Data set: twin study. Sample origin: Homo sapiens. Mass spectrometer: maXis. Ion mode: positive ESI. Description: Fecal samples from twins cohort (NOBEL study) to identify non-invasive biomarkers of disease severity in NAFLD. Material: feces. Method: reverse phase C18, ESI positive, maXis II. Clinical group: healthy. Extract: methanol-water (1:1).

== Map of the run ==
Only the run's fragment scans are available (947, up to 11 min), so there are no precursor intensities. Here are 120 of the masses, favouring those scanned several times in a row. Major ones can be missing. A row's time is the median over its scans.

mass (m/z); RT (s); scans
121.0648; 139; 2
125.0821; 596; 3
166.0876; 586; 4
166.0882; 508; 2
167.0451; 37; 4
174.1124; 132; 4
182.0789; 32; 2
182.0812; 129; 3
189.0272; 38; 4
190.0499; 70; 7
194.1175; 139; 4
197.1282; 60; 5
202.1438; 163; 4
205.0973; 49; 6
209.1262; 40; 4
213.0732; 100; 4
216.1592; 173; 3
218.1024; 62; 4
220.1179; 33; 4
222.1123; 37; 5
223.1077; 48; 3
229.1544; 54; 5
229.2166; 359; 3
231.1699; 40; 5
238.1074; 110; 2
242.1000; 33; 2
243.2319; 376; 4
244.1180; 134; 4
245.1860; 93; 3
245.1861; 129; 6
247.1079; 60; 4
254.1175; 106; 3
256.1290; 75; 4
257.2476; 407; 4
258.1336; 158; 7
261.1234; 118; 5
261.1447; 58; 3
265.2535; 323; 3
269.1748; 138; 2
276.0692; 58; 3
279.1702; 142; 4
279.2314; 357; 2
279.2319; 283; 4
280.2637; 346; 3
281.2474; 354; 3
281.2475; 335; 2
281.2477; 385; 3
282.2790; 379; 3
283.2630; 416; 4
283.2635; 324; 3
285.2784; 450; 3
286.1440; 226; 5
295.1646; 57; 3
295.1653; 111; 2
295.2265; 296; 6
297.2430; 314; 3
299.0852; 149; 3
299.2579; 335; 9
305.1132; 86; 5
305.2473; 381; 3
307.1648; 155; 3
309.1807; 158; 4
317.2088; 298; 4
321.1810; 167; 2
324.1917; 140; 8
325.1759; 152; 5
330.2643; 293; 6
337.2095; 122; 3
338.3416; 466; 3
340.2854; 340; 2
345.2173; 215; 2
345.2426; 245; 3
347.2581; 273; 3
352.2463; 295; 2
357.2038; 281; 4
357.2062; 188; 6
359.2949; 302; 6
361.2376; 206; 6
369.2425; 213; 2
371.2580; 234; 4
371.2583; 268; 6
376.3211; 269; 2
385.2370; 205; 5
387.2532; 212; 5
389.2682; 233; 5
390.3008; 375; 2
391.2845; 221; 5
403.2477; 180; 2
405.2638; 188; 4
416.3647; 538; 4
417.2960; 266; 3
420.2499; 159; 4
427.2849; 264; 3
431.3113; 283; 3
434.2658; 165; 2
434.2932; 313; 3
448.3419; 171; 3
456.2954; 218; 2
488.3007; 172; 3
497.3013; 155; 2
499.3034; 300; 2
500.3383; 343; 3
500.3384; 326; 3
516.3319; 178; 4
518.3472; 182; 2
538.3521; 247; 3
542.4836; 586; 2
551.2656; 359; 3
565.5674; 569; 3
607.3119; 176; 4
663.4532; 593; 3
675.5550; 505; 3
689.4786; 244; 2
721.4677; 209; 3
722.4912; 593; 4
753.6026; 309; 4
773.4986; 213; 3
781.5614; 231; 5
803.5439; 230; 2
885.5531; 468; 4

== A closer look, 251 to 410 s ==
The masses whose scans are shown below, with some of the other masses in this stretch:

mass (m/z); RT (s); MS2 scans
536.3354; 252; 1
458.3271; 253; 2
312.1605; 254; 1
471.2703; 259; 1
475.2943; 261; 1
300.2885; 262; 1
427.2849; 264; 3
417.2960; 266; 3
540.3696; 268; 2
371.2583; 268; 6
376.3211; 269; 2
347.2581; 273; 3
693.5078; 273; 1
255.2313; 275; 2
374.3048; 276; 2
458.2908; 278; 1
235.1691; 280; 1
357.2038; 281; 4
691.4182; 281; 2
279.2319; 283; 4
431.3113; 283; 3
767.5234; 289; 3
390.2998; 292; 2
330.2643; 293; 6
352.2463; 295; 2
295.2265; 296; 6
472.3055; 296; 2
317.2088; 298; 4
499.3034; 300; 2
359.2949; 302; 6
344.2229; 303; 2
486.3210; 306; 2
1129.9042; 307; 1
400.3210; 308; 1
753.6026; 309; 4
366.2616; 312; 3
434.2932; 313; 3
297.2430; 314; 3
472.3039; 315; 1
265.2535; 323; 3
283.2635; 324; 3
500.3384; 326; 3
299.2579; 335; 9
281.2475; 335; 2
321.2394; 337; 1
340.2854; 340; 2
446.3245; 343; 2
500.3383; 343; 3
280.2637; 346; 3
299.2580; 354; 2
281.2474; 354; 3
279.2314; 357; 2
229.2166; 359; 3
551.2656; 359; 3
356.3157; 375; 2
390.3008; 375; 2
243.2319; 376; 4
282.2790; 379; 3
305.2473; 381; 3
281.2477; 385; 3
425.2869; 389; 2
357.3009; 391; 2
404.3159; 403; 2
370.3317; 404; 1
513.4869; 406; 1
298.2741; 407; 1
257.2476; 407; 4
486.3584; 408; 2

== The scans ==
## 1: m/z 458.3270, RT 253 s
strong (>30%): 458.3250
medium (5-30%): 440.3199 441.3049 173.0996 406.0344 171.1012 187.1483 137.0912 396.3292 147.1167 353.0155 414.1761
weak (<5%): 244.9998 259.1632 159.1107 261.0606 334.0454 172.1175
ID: Tentative composition C28H44NO4+.

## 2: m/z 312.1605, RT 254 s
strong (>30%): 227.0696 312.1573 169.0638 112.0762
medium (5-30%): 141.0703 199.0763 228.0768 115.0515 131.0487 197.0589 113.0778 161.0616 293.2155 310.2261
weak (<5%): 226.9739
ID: [M+H]+ of C19H21NO3; best candidate, uncertain: Piperettine, O=C(C=CC=CC=Cc1ccc2c(c1)OCO2)N1CCCCC1. Likely class: Benzodioxoles.
Peak formulas, by exact mass:
- 112.0762 C6H10NO+
- 131.0487 C9H7O+
- 141.0703 C11H9+
- 169.0638 C12H9O+
- 197.0589 C13H9O2+
- 199.0763 C13H11O2+
- 227.0696 C14H11O3+ loss of C5H11N
- 228.0768 C14H12O3+•
- 312.1573 precursor
Ranked candidates for C19H21NO3 [M+H]+:
- Piperettine, O=C(C=CC=CC=Cc1ccc2c(c1)OCO2)N1CCCCC1 (51%)
- something else (49%)

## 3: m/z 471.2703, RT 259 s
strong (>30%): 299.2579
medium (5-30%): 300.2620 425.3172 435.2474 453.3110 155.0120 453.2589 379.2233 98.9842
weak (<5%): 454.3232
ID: Probably LPG 15:0, C21H43O9P, as [M+H]+.
Peak formulas, by exact mass:
- 98.9842 H4O4P+
- 299.2579 C18H35O3+
- 379.2233 C18H36O6P+ loss of C3H8O3
- 453.2589 C21H42O8P+ loss of H2O

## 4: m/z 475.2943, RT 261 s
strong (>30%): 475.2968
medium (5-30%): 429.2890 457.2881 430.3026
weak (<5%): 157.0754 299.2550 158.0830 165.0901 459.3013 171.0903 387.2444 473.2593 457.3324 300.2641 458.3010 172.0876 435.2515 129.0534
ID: Neutral losses: CH2O2 to 429.2890. Low-mass fragments fit 157.0754 C10H9N2+. No formula scored well. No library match.

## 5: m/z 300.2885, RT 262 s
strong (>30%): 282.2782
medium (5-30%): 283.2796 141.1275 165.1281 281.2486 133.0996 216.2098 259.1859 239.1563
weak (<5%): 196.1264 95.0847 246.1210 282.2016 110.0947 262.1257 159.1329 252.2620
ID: Tentative composition C18H38NO2+.
Peak formulas, by exact mass:
- 95.0847 C7H11+
- 141.1275 C9H17O+
- 165.1281 C11H17O+
- 282.2782 C18H36NO+ loss of H2O

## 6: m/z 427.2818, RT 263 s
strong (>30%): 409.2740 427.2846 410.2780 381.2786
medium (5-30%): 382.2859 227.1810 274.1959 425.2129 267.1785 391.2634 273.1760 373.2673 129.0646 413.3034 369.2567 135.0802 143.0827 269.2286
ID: Tentative composition C27H39O4+. A better scan would help confirm this.
Peak formulas, by exact mass:
- 135.0802 C9H11O+
- 381.2786 C26H37O2+ loss of CH2O2
- 382.2859 C26H38O2+•
- 391.2634 C27H35O2+ loss of 2 H2O
- 409.2740 C27H37O3+ loss of H2O
- 427.2846 precursor

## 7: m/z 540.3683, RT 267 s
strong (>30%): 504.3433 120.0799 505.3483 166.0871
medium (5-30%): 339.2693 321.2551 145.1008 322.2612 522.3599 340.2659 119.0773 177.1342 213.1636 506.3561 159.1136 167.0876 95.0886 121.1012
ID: The ion is C33H50NO5+. A better scan would help confirm this.

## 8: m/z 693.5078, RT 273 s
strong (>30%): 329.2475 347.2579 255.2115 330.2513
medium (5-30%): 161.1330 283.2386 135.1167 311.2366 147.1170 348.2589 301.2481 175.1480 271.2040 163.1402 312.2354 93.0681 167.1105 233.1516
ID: Tentative composition C44H69O6+. Likely class: Steroids and steroid derivatives.
Peak formulas, by exact mass:
- 135.1167 C10H15+
- 147.1170 C11H15+
- 161.1330 C12H17+
- 175.1480 C13H19+
- 255.2115 C19H27+
- 271.2040 C19H27O+
- 311.2366 C22H31O+
- 329.2475 C22H33O2+
- 347.2579 C22H35O3+

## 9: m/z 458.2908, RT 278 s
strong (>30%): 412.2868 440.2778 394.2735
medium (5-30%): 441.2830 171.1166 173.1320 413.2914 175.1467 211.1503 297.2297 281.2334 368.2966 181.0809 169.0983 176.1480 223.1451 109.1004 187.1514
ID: Tentative composition C27H40NO5+.

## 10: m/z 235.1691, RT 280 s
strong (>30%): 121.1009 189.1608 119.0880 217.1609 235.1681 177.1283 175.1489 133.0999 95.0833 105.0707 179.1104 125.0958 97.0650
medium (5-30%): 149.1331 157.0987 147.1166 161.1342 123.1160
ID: The ion is C15H23O2+.

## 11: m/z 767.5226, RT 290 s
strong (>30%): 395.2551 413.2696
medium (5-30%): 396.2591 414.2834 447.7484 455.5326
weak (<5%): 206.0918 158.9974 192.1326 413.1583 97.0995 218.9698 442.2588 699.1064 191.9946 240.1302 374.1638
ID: Tentative composition C48H72NaO6+.
Peak formulas, by exact mass:
- 395.2551 C24H36NaO3+
- 413.2696 C26H37O4+

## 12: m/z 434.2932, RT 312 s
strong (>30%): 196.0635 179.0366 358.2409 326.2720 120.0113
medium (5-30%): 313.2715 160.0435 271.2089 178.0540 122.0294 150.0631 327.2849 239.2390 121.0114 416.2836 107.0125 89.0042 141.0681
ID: Tentatively CCCCCCCCCCCCCCCC(=O)NC(CSCC(O)CO)C(=O)O or a related isomer (C22H43NO5S, [M+H]+). Likely class: Carboxylic acids and derivatives.
Peak formulas, by exact mass:
- 120.0113 C3H6NO2S+
- 121.0114 C7H5S+
- 160.0435 C6H10NO2S+
- 178.0540 C6H12NO3S+
- 179.0366 C6H11O4S+
- 196.0635 C6H14NO4S+
- 271.2089 C16H31OS+
- 358.2409 C19H36NO3S+ loss of C3H8O2
- 416.2836 C22H42NO4S+ loss of H2O

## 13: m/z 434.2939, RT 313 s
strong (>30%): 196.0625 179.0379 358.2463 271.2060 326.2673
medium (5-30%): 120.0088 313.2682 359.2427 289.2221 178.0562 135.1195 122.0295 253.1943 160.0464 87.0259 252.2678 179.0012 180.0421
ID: The ion is C22H44NO5S+.

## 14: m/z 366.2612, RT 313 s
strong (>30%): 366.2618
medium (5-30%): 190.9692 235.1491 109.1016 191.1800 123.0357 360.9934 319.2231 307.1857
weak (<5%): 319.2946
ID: The ion is C19H37NNaO4+. Another ion of the same compound would help confirm this.

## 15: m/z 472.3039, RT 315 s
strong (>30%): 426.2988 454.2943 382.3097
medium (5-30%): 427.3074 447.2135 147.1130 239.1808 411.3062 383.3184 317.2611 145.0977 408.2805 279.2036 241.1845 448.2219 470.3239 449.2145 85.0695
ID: Neutral losses: H2O to 454.2943, CH2O2 to 426.2988. No formula scored well. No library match.

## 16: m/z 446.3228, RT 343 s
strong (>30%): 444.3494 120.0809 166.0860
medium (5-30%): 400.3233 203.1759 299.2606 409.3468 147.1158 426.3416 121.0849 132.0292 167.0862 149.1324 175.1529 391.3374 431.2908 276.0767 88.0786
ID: Low-mass fragments fit 167.0862 C13H11+, 149.1324 C11H17+, 120.0809 C8H10N+. Often a marker: 120.0809 (phenylalanine immonium); isomers are possible. No formula scored well. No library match.

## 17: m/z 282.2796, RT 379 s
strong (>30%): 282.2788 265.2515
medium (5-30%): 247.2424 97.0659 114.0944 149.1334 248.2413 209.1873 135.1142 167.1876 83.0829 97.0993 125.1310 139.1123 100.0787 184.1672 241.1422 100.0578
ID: The ion is C18H36NO+.

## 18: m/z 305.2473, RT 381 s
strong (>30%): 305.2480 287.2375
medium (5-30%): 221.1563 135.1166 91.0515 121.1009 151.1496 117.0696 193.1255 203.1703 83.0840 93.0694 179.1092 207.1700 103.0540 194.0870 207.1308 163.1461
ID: The ion is C20H33O2+.

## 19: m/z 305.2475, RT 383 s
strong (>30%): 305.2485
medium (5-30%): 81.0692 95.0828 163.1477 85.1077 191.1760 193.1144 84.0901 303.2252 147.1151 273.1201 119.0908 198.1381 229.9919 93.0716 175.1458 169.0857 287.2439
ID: Ion C20H33O2+, likely [M+H]+ of C20H32O2; structure open.

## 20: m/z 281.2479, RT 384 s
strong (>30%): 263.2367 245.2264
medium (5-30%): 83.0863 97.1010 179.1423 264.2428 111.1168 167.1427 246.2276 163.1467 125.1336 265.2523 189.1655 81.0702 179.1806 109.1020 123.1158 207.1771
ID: Ion C18H33O2+, likely [M+H]+ of C18H32O2; structure open. Likely class: Fatty Acyls.
Peak formulas, by exact mass:
- 81.0702 C6H9+
- 83.0863 C6H11+
- 97.1010 C7H13+
- 109.1020 C8H13+
- 111.1168 C8H15+
- 123.1158 C9H15+
- 167.1427 C11H19O+
- 179.1423 C12H19O+
- 245.2264 C18H29+ loss of 2 H2O
- 263.2367 C18H31O+ loss of H2O

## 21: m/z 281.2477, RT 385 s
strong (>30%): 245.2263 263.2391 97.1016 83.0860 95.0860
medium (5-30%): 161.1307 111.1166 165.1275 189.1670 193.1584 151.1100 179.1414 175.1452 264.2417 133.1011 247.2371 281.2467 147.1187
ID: Ion C18H33O2+, likely [M+H]+ of C18H32O2; structure open. Likely class: Fatty Acyls.
Peak formulas, by exact mass:
- 83.0860 C6H11+
- 95.0860 C7H11+
- 97.1016 C7H13+
- 111.1166 C8H15+
- 133.1011 C10H13+
- 165.1275 C11H17O+
- 193.1584 C13H21O+ loss of C5H12O
- 245.2263 C18H29+ loss of 2 H2O
- 281.2467 precursor

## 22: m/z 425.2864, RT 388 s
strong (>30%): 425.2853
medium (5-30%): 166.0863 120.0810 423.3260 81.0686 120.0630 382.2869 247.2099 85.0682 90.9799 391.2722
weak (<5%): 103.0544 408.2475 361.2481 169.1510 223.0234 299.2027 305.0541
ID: Low-mass fragments fit 120.0810 C8H10N+, 103.0544 C8H7+. Often a marker: 120.0810 (phenylalanine immonium); isomers are possible. No formula scored well. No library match.

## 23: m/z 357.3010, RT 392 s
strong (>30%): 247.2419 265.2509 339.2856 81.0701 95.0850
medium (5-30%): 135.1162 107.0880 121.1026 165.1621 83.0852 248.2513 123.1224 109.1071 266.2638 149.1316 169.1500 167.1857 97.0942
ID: Ion C21H41O4+, likely [M+H]+ of C21H40O4; structure open.
Peak formulas, by exact mass:
- 81.0701 C6H9+
- 83.0852 C6H11+
- 95.0850 C7H11+
- 135.1162 C10H15+
- 149.1316 C11H17+
- 247.2419 C18H31+
- 265.2509 C18H33O+ loss of C3H8O3

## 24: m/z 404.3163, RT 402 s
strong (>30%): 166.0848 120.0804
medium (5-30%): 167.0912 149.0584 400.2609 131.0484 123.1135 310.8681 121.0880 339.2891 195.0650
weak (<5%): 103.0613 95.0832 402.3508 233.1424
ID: The ion is C25H42NO3+. A better scan would help confirm this.

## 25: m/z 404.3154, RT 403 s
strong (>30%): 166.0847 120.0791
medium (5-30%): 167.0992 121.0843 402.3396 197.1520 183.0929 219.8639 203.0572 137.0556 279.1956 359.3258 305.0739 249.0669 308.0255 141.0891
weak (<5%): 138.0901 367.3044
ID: The ion is C25H42NO3+.

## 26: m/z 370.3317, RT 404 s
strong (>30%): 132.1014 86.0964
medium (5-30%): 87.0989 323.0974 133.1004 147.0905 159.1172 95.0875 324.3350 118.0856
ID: Ion C22H44NO3+, likely [M+H]+ of C22H43NO3; structure open. Likely class: Carboxylic acids and derivatives.
Peak formulas, by exact mass:
- 86.0964 C5H12N+
- 118.0856 C5H12NO2+
- 132.1014 C6H14NO2+
- 133.1004 C10H13+
- 159.1172 C12H15+
Ranked candidates for C22H43NO3 [M+H]+:
- Leu-C16:0, CCCCCCCCCCCCCCCC(=O)NC(CC(C)C)C(=O)O (39%)
- N-Palmitoyl isoleucine, CCCCCCCCCCCCCCCC(=O)NC(C(=O)O)C(C)CC (15%)
- something else (46%)

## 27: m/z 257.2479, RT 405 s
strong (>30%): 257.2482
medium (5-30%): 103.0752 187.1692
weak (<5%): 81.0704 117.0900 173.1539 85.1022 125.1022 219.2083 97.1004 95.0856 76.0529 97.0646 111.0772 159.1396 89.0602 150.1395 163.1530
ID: The ion is C16H33O2+.

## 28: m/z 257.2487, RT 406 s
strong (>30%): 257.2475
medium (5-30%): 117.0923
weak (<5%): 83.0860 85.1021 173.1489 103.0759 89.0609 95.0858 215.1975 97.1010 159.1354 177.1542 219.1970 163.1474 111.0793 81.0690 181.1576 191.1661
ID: Tentative composition C16H33O2+.

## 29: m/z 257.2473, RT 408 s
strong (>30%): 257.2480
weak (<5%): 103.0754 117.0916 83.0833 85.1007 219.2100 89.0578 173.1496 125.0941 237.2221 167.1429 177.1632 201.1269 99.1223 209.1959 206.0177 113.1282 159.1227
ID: The ion is C16H33O2+.

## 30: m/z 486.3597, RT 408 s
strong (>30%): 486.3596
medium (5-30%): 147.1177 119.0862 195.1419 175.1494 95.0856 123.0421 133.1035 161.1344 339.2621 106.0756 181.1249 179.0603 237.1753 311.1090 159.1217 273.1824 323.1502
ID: Tentative composition C30H48NO4+. A better scan would help confirm this.

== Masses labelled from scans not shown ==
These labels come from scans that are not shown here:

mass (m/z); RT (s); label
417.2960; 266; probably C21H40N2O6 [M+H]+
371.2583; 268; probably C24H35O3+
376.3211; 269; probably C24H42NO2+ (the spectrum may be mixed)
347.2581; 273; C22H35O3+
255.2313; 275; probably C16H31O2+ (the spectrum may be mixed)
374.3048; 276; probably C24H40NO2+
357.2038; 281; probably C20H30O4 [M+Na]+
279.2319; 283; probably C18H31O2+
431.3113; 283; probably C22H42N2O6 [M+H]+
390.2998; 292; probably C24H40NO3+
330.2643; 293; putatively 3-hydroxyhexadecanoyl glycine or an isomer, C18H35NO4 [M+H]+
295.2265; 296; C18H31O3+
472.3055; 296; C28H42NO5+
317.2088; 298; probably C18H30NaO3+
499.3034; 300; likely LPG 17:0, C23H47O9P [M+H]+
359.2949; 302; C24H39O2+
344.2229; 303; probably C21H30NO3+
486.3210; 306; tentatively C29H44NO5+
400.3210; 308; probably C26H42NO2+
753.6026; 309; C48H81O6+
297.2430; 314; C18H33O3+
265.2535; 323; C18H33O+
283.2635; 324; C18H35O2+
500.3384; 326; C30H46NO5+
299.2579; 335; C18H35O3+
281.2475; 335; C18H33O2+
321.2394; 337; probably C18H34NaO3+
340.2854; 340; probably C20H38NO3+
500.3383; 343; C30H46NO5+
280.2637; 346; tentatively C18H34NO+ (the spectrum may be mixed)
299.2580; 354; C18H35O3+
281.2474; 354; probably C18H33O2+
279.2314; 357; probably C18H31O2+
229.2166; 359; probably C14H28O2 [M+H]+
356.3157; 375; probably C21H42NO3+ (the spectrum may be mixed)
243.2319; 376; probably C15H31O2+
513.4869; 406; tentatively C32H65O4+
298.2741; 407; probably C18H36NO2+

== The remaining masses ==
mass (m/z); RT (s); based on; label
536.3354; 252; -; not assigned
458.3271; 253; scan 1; tentatively C28H44NO4+
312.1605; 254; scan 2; tentatively Piperettine, C19H21NO3 [M+H]+
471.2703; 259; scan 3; likely LPG 15:0, C21H43O9P [M+H]+
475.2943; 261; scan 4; not assigned
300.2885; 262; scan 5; tentatively C18H38NO2+
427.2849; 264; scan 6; tentatively C27H39O4+
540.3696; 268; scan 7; probably C33H50NO5+
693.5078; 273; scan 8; tentatively C44H69O6+
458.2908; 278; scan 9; tentatively C27H40NO5+
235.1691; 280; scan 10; probably C15H23O2+
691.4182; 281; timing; probably [2M+Na]+ of the molecule that gives 357.2038 (C20H30O4)
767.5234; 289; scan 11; tentatively C48H72NaO6+
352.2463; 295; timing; probably [M+Na]+ of the molecule that gives 330.2643 (putatively 3-hydroxyhexadecanoyl glycine or an isomer)
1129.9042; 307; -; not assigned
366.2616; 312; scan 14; probably C19H37NNaO4+
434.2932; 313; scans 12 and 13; tentatively CCCCCCCCCCCCCCCC(=O)NC(CSCC(O)CO)C(=O)O or an isomer, C22H43NO5S [M+H]+
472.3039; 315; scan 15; not assigned
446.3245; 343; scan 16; not assigned
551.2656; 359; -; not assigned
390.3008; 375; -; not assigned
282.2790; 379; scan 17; probably C18H36NO+
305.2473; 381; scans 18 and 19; probably C20H32O2 [M+H]+
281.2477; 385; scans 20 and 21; probably C18H32O2 [M+H]+
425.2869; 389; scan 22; not assigned
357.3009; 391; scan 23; probably C21H40O4 [M+H]+
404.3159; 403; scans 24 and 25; probably C25H42NO3+
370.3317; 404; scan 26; probably C22H43NO3 [M+H]+
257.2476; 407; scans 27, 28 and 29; probably C16H33O2+
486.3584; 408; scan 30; tentatively C30H48NO4+

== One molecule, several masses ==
- At 281 s, 2 masses probably come from one molecule, C20H30O4: 357.2038 [M+Na]+ and 691.4182 [2M+Na]+.
- At 293 s, 2 masses probably come from one molecule, putatively 3-hydroxyhexadecanoyl glycine or an isomer (C18H35NO4): 330.2643 [M+H]+ and 352.2463 [M+Na]+.